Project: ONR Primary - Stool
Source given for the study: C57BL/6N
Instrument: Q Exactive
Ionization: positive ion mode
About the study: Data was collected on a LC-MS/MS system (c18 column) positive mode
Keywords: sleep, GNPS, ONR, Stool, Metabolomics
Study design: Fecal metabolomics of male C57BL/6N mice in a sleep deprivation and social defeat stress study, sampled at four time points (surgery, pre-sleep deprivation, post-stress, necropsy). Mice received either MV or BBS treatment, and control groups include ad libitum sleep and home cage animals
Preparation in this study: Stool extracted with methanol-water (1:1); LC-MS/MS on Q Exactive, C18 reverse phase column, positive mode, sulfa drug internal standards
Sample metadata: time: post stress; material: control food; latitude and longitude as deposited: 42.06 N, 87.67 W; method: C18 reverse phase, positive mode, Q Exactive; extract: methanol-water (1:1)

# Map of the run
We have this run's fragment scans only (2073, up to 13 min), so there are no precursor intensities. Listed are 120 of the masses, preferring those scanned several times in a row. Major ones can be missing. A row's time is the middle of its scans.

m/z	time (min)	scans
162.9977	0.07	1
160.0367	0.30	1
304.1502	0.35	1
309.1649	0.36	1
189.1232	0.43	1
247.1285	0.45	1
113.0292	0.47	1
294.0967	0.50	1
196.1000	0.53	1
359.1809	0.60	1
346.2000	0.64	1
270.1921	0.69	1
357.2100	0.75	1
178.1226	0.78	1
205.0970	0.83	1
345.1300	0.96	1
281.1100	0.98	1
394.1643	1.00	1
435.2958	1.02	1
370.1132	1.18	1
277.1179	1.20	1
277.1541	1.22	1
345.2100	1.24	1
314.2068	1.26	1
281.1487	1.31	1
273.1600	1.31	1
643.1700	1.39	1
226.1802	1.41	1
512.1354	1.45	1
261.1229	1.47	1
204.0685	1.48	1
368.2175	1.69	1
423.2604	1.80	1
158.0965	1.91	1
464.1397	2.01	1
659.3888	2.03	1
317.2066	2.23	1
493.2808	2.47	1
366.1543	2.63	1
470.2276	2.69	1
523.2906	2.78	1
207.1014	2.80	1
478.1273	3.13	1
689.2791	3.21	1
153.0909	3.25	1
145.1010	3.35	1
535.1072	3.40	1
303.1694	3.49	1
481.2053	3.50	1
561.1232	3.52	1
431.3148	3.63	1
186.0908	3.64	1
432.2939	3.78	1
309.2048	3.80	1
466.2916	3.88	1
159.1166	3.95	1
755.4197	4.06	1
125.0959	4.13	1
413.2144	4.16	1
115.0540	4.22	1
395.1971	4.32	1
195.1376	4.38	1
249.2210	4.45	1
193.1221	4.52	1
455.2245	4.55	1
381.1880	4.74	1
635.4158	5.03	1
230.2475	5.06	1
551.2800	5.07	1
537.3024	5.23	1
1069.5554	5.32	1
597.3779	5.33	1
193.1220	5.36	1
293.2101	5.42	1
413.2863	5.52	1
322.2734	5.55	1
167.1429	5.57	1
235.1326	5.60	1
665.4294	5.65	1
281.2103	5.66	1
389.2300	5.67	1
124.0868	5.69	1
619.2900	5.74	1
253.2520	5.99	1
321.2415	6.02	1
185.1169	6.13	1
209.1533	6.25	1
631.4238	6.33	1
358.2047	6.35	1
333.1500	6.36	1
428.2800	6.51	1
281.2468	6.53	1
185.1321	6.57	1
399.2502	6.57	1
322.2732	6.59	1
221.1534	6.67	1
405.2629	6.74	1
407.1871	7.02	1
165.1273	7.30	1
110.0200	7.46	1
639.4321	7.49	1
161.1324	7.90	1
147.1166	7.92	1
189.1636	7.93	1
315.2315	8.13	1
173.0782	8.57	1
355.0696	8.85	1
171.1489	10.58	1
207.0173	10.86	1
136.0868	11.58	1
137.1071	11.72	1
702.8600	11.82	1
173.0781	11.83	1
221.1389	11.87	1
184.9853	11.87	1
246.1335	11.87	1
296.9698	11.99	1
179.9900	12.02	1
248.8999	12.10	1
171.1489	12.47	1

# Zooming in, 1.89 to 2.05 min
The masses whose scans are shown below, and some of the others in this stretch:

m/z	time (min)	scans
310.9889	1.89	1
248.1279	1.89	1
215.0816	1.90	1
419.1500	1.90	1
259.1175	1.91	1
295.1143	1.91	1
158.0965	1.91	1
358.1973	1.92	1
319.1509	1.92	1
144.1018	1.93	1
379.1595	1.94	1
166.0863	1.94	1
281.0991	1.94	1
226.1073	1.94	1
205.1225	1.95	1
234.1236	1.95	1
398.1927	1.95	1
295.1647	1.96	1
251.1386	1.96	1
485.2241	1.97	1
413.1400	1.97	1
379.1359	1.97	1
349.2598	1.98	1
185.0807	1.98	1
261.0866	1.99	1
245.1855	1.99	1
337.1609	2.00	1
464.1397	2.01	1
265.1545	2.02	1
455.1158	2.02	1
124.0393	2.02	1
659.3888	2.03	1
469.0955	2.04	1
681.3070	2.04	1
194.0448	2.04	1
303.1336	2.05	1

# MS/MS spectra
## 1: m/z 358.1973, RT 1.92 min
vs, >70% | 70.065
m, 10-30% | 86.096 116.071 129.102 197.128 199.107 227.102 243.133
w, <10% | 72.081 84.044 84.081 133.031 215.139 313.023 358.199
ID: Ion C16H28N3O6+, likely [M+H]+ of C16H27N3O6; structure open. (p = 0.98). Class: Carboxylic acids and derivatives.
Chance of each structure for C16H27N3O6 [M+H]+:
  Glu-Leu-Pro, CC(C)CC(NC(=O)C(N)CCC(=O)O)C(=O)N1CCCC1C(=O)O: 9%
  Ile-Glu-Pro, CCC(C)C(N)C(=O)NC(CCC(=O)O)C(=O)N1CCCC1C(=O)O: 5%
  Leu-Glu-Pro, CC(C)CC(N)C(=O)NC(CCC(=O)O)C(=O)N1CCCC1C(=O)O: 4%
  Glu-Ile-Pro, CCC(C)C(NC(=O)C(N)CCC(=O)O)C(=O)N1CCCC1C(=O)O: 3%
  other: 79%
Peak formulas, by exact mass:
  m/z 358.199 C16H28N3O6+ (precursor)
  m/z 243.133 C11H19N2O4+
  m/z 227.102 C10H15N2O4+
  m/z 215.139 C10H19N2O3+
  m/z 199.107 C9H15N2O3+
  m/z 197.128 C10H17N2O2+
  m/z 129.102 C6H13N2O+
  m/z 116.071 C5H10NO2+
  m/z 86.096 C5H12N+
  m/z 84.081 C5H10N+
  m/z 84.044 C4H6NO+
  m/z 72.081 C4H10N+
  m/z 70.065 C4H8N+

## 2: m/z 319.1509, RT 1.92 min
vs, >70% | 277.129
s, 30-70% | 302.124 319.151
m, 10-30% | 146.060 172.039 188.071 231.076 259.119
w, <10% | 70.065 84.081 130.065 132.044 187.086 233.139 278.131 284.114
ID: Tentative composition C14H19N6O3+. A better scan would help confirm this. (p = 0.75).
Peak formulas, by exact mass:
  m/z 319.151 C14H19N6O3+ (precursor)
  m/z 302.124 C14H16N5O3+ loss of NH3
  m/z 284.114 C14H14N5O2+ loss of H2O + NH3
  m/z 277.129 C13H17N4O3+ loss of CH2N2
  m/z 259.119 C13H15N4O2+ loss of CH4N2O
  m/z 233.139 C12H17N4O+ loss of C2H2N2O2
  m/z 231.076 C12H11N2O3+ loss of C2H8N4
  m/z 188.071 C11H10NO2+
  m/z 187.086 C11H11N2O+
  m/z 172.039 C10H6NO2+
  m/z 146.060 C9H8NO+
  m/z 132.044 C8H6NO+
  m/z 130.065 C9H8N+
  m/z 84.081 C5H10N+
  m/z 70.065 C4H8N+

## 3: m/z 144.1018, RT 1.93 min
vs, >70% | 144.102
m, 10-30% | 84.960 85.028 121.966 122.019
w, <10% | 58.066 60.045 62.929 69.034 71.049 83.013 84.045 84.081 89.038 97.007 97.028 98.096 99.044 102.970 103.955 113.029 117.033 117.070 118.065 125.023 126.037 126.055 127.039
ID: Tentative composition C7H14NO2+. The call may need more than this one scan.

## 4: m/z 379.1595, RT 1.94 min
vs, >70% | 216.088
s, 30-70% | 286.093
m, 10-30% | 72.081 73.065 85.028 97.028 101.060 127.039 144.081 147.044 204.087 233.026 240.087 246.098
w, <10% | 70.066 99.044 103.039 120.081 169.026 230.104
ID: The ion is C16H27O10+. A better scan would help confirm this. Much of the strong signal is not assigned to this ion.

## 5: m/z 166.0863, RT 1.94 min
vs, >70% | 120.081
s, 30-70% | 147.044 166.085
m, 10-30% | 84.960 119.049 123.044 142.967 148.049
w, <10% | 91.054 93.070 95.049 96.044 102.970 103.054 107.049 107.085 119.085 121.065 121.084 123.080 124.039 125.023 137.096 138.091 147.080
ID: Ion C9H12NO2+, likely [M+H]+ of C9H11NO2; structure open. (p = 0.85).
Chance of each structure for C9H11NO2 [M+H]+:
  Phenylalanine, NC(Cc1ccccc1)C(=O)O: 20%
  2,3,6,7-tetrahydro-1H-indole-2-carboxylic acid, O=C(O)C1CC2=C(CCC=C2)N1: 10%
  4,5-bis(ethenyl)-2,3-dihydro-1H-pyrrole-2-carboxylic acid, C=CC1=C(C=C)NC(C(=O)O)C1: 3%
  other: 67%
Peak formulas, by exact mass:
  m/z 166.085 C9H12NO2+ (precursor)
  m/z 138.091 C8H12NO+ loss of CO
  m/z 124.039 C6H6NO2+ loss of C3H6
  m/z 123.080 C8H11O+ loss of HNCO
  m/z 123.044 C7H7O2+ loss of C2H5N
  m/z 121.065 C8H9O+ loss of CH3NO
  m/z 120.081 C8H10N+ loss of CH2O2
  m/z 119.049 C8H7O+ loss of CH5NO
  m/z 107.085 C8H11+ loss of CHNO2
  m/z 107.049 C7H7O+ loss of C2H5NO
  m/z 103.054 C8H7+ loss of CH5NO2
  m/z 96.044 C5H6NO+ loss of C4H6O
  m/z 95.049 C6H7O+ loss of C3H5NO
  m/z 93.070 C7H9+ loss of C2H3NO2
  m/z 91.054 C7H7+ loss of C2H5NO2

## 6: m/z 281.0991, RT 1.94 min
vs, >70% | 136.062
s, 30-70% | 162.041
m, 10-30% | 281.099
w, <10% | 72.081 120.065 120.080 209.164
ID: Ion C10H13N6O4+, likely [M+H]+ of C10H12N6O4; structure open. (p = 0.98).
Chance of each structure for C10H12N6O4 [M+H]+:
  3-hydroxy-2-(7H-purin-6-ylcarbamoylamino)butanoic acid, CC(O)C(NC(=O)Nc1ncnc2nc[nH]c12)C(=O)O: 45%
  other: 55%
Peak formulas, by exact mass:
  m/z 281.099 C10H13N6O4+ (precursor)
  m/z 162.041 C6H4N5O+
  m/z 136.062 C5H6N5+
  m/z 120.065 C4H10NO3+
  m/z 72.081 C4H10N+

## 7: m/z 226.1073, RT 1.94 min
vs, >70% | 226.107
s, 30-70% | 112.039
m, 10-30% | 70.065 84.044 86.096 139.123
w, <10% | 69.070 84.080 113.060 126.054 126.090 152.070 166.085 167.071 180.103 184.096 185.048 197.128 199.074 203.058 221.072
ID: Tentative composition C11H16NO4+. A better scan would help confirm this. (p = 0.78).
Peak formulas, by exact mass:
  m/z 226.107 C11H16NO4+ (precursor)
  m/z 184.096 C9H14NO3+ loss of C2H2O
  m/z 180.103 C10H14NO2+ loss of CH2O2
  m/z 167.071 C9H11O3+ loss of C2H5NO
  m/z 166.085 C9H12NO2+ loss of C2H4O2
  m/z 152.070 C8H10NO2+ loss of C3H6O2
  m/z 126.090 C7H12NO+
  m/z 126.054 C6H8NO2+
  m/z 113.060 C6H9O2+
  m/z 112.039 C5H6NO2+
  m/z 86.096 C5H12N+
  m/z 84.080 C5H10N+
  m/z 84.044 C4H6NO+
  m/z 70.065 C4H8N+
  m/z 69.070 C5H9+

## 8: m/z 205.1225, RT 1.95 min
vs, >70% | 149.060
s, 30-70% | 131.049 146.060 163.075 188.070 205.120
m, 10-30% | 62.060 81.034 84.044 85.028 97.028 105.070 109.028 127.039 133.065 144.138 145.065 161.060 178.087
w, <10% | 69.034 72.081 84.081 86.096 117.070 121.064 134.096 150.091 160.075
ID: The ion is C13H17O2+. (p = 0.99).
Peak formulas, by exact mass:
  m/z 205.120 C13H17O2+ (precursor)
  m/z 163.075 C10H11O2+ loss of C3H6
  m/z 161.060 C10H9O2+ loss of C3H8
  m/z 149.060 C9H9O2+ loss of C4H8
  m/z 145.065 C10H9O+ loss of C3H8O
  m/z 133.065 C9H9O+ loss of C4H8O
  m/z 131.049 C9H7O+ loss of C4H10O
  m/z 121.064 C8H9O+ loss of C5H8O
  m/z 117.070 C9H9+ loss of C4H8O2
  m/z 109.028 C6H5O2+ loss of C7H12
  m/z 105.070 C8H9+
  m/z 97.028 C5H5O2+
  m/z 85.028 C4H5O2+
  m/z 81.034 C5H5O+
  m/z 69.034 C4H5O+

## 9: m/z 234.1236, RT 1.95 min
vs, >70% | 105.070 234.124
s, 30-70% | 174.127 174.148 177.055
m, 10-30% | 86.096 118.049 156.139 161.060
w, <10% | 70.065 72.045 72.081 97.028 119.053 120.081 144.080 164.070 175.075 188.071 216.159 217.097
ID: Tentative composition C12H16N3O2+. The call may need more than this one scan.

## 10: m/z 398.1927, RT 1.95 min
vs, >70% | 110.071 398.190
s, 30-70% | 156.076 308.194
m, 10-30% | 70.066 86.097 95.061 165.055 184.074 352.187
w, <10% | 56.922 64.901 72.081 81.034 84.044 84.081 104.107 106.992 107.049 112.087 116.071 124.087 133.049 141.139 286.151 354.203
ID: Ion C18H28N3O7+, likely [M+H]+ of C18H27N3O7; structure open. A better scan would help confirm this. (p = 0.78).
Peak formulas, by exact mass:
  m/z 398.190 C18H28N3O7+ (precursor)
  m/z 354.203 C17H28N3O5+ loss of CO2
  m/z 352.187 C17H26N3O5+ loss of CH2O2
  m/z 286.151 C13H22N2O5+•
  m/z 165.055 C9H9O3+
  m/z 156.076 C6H10N3O2+
  m/z 141.139 C8H17N2+
  m/z 133.049 C5H9O4+
  m/z 124.087 C6H10N3+
  m/z 116.071 C5H10NO2+
  m/z 112.087 C5H10N3+
  m/z 110.071 C5H8N3+
  m/z 107.049 C7H7O+
  m/z 104.107 C5H14NO+
  m/z 95.061 C5H7N2+
  m/z 86.097 C5H12N+
  m/z 84.081 C5H10N+
  m/z 84.044 C4H6NO+
  m/z 81.034 C5H5O+
  m/z 72.081 C4H10N+
  m/z 70.066 C4H8N+

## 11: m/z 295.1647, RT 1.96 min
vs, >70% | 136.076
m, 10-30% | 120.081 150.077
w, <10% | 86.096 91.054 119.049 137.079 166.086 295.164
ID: Neutral formula C15H22N2O4 ([M+H]+); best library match H-Tyr-Leu-OH, SMILES NC(Cc1ccc(O)cc1)C(=O)NC(CC(C)C)C(=O)O. No standard was run, so an isomer is possible.
Peak formulas, by exact mass:
  m/z 295.164 C15H23N2O4+ (precursor)
  m/z 166.086 C9H12NO2+
  m/z 136.076 C8H10NO+
  m/z 120.081 C8H10N+
  m/z 119.049 C8H7O+
  m/z 91.054 C7H7+
  m/z 86.096 C5H12N+

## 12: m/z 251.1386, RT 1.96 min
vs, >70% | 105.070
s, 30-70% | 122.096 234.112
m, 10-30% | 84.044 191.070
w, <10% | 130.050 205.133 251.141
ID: Ion C13H19N2O3+, likely [M+H]+ of C13H18N2O3; structure open. (p = 0.98). Class: Carboxylic acids and derivatives.
Chance of each structure for C13H18N2O3 [M+H]+:
  2-amino-5-oxo-5-(2-phenylethylamino)pentanoic acid, NC(CCC(=O)NCCc1ccccc1)C(=O)O (in silico): 23%
  other: 77%
Peak formulas, by exact mass:
  m/z 251.141 C13H19N2O3+ (precursor)
  m/z 234.112 C13H16NO3+ loss of NH3
  m/z 205.133 C12H17N2O+ loss of CH2O2
  m/z 191.070 C11H11O3+ loss of C2H8N2
  m/z 130.050 C5H8NO3+
  m/z 122.096 C8H12N+
  m/z 105.070 C8H9+
  m/z 84.044 C4H6NO+

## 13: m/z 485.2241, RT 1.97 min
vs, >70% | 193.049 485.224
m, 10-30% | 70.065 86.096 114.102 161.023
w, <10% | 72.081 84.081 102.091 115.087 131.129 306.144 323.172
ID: Fragments with one fitting formula: 131.129 C5H15N4+, 115.087 C5H11N2O+, 114.102 C5H12N3+, 86.096 C5H12N+, 84.081 C5H10N+, 70.065 C4H8N+. Formula candidates: C21H33N4O9+ 0.08.

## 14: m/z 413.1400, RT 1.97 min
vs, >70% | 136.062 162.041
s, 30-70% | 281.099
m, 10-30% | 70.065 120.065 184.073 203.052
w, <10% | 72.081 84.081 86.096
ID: Level 3: C15H20N6O8 | [M+H]+ | N6-Threonylcarbamoyladenosine or isomer | CC(O)C(NC(=O)Nc1ncnc2c1ncn2C1OC(CO)C(O)C1O)C(=O)O.
Peak formulas, by exact mass:
  m/z 281.099 C10H13N6O4+
  m/z 162.041 C6H4N5O+
  m/z 136.062 C5H6N5+
  m/z 120.065 C4H10NO3+

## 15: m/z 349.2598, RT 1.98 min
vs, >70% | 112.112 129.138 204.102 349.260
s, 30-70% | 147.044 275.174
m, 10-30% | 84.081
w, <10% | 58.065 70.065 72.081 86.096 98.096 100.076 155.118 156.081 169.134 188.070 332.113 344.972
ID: Ion C19H33N4O2+, likely [M+H]+ of C19H32N4O2; structure open. (p = 0.97).
Chance of each structure for C19H32N4O2 [M+H]+:
  NCCCNCCCCNCCCNC(=O)C=Cc1ccc(O)cc1 (in silico): 19%
  NCCCNCCCCNCCCNC(=O)C=Cc1cccc(O)c1: 13%
  other: 68%
Peak formulas, by exact mass:
  m/z 349.260 C19H33N4O2+ (precursor)
  m/z 275.174 C16H23N2O2+ loss of C3H10N2
  m/z 204.102 C12H14NO2+
  m/z 188.070 C11H10NO2+
  m/z 169.134 C9H17N2O+
  m/z 156.081 C11H10N+
  m/z 155.118 C8H15N2O+
  m/z 147.044 C9H7O2+
  m/z 129.138 C7H17N2+
  m/z 112.112 C7H14N+
  m/z 100.076 C5H10NO+
  m/z 98.096 C6H12N+
  m/z 86.096 C5H12N+
  m/z 84.081 C5H10N+
  m/z 72.081 C4H10N+
  m/z 70.065 C4H8N+
  m/z 58.065 C3H8N+

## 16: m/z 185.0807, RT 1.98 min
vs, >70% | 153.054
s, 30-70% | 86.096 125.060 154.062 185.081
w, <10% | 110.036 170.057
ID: Neutral formula C9H12O4 ([M+H]+); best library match 3,4,5-Trimethoxyphenol, SMILES COc1cc(O)cc(OC)c1OC.
Peak formulas, by exact mass:
  m/z 185.081 C9H13O4+ (precursor)
  m/z 154.062 C8H10O3+•
  m/z 153.054 C8H9O3+ loss of CH4O
  m/z 125.060 C7H9O2+ loss of C2H4O2

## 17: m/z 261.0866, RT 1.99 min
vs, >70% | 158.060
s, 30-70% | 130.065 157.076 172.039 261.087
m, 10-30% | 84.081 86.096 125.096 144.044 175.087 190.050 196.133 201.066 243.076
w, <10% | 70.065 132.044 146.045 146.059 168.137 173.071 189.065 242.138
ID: Ion C13H13N2O4+, likely [M+H]+ of C13H12N2O4; structure open. (p = 0.78).
Peak formulas, by exact mass:
  m/z 261.087 C13H13N2O4+ (precursor)
  m/z 243.076 C13H11N2O3+ loss of H2O
  m/z 201.066 C11H9N2O2+ loss of C2H4O2
  m/z 190.050 C10H8NO3+ loss of C3H5NO
  m/z 189.065 C10H9N2O2+ loss of C3H4O2
  m/z 175.087 C10H11N2O+ loss of C3H2O3
  m/z 173.071 C10H9N2O+ loss of C3H4O3
  m/z 172.039 C10H6NO2+ loss of C3H7NO2
  m/z 158.060 C10H8NO+
  m/z 157.076 C10H9N2+
  m/z 146.059 C9H8NO+
  m/z 146.045 C5H8NO4+
  m/z 144.044 C9H6NO+
  m/z 132.044 C8H6NO+
  m/z 130.065 C9H8N+
  m/z 70.065 C4H8N+

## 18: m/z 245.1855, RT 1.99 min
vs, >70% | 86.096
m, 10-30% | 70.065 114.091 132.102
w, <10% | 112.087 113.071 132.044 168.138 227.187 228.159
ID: Ion C12H25N2O3+, likely [M+H]+ of C12H24N2O3; structure open. (p = 0.95).
Chance of each structure for C12H24N2O3 [M+H]+:
  2-(6-aminohexanoylamino)-3-methylpentanoic acid, CCC(C)C(NC(=O)CCCCCN)C(=O)O: 15%
  2-(6-aminohexanoylamino)-4-methylpentanoic acid, CC(C)CC(NC(=O)CCCCCN)C(=O)O: 11%
  Leucylleucine, CC(C)CC(N)C(=O)NC(CC(C)C)C(=O)O: 3%
  other: 71%
Peak formulas, by exact mass:
  m/z 228.159 C12H22NO3+ loss of NH3
  m/z 168.138 C10H18NO+ loss of C2H7NO2
  m/z 132.102 C6H14NO2+
  m/z 114.091 C6H12NO+
  m/z 113.071 C5H9N2O+
  m/z 86.096 C5H12N+
  m/z 70.065 C4H8N+

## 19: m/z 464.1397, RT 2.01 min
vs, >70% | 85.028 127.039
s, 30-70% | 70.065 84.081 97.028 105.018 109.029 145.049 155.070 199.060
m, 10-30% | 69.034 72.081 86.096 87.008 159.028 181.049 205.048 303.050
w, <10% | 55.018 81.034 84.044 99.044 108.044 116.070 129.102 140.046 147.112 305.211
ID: The ion is C18H26NO13+. (p = 1.00). Class: Tannins.
Peak formulas, by exact mass:
  m/z 303.050 C15H11O7+
  m/z 199.060 C9H11O5+
  m/z 181.049 C9H9O4+
  m/z 159.028 C6H7O5+
  m/z 155.070 C8H11O3+
  m/z 145.049 C6H9O4+
  m/z 127.039 C6H7O3+
  m/z 109.029 C6H5O2+
  m/z 105.018 C3H5O4+
  m/z 99.044 C5H7O2+
  m/z 97.028 C5H5O2+
  m/z 87.008 C3H3O3+
  m/z 85.028 C4H5O2+
  m/z 81.034 C5H5O+
  m/z 69.034 C4H5O+
  m/z 55.018 C3H3O+

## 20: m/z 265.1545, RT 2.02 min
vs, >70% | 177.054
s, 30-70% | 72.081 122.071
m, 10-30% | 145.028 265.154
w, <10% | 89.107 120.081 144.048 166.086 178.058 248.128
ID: Feruloylputrescine, COc1cc(C=CC(=O)NCCCCN)ccc1O; C14H20N2O3, [M+H]+. No standard was run. (p = 0.91). Class: Cinnamic acids and derivatives.
Chance of each structure for C14H20N2O3 [M+H]+:
  Feruloylputrescine, COc1cc(C=CC(=O)NCCCCN)ccc1O: 91%
  other: 9%
Peak formulas, by exact mass:
  m/z 265.154 C14H21N2O3+ (precursor)
  m/z 248.128 C14H18NO3+ loss of NH3
  m/z 177.054 C10H9O3+ feruloyl acylium
  m/z 166.086 C9H12NO2+ loss of C5H9NO
  m/z 145.028 C9H5O2+
  m/z 120.081 C8H10N+
  m/z 89.107 C4H13N2+
  m/z 72.081 C4H10N+

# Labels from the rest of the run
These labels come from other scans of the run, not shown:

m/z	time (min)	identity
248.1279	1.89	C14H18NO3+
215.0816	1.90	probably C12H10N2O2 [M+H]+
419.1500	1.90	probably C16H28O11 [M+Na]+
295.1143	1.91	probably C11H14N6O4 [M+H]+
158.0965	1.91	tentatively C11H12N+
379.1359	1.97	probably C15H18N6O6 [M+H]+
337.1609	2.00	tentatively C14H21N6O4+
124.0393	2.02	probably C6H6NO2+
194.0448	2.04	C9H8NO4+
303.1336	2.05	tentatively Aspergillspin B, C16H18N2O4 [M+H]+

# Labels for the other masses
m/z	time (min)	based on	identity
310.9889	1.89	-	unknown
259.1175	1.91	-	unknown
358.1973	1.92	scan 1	probably C16H27N3O6 [M+H]+
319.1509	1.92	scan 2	tentatively C14H19N6O3+
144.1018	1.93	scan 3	tentatively C7H14NO2+
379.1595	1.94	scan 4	probably C16H27O10+ (the spectrum may be mixed)
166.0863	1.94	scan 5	probably C9H11NO2 [M+H]+
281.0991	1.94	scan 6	probably C10H12N6O4 [M+H]+
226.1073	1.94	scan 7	tentatively C11H16NO4+
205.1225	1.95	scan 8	C13H17O2+
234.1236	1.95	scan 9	tentatively C12H16N3O2+
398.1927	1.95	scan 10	probably C18H27N3O7 [M+H]+
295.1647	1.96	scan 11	putatively H-Tyr-Leu-OH or an isomer, C15H22N2O4 [M+H]+
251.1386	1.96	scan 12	probably C13H18N2O3 [M+H]+
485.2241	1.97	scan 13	unknown
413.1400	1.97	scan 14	tentatively N6-Threonylcarbamoyladenosine or an isomer, C15H20N6O8 [M+H]+
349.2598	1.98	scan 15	probably C19H32N4O2 [M+H]+
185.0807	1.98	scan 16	putatively 3,4,5-Trimethoxyphenol, C9H12O4 [M+H]+
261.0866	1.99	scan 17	probably C13H12N2O4 [M+H]+
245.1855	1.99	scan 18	probably C12H24N2O3 [M+H]+
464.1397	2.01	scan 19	C18H26NO13+
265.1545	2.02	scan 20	Feruloylputrescine, C14H20N2O3 [M+H]+
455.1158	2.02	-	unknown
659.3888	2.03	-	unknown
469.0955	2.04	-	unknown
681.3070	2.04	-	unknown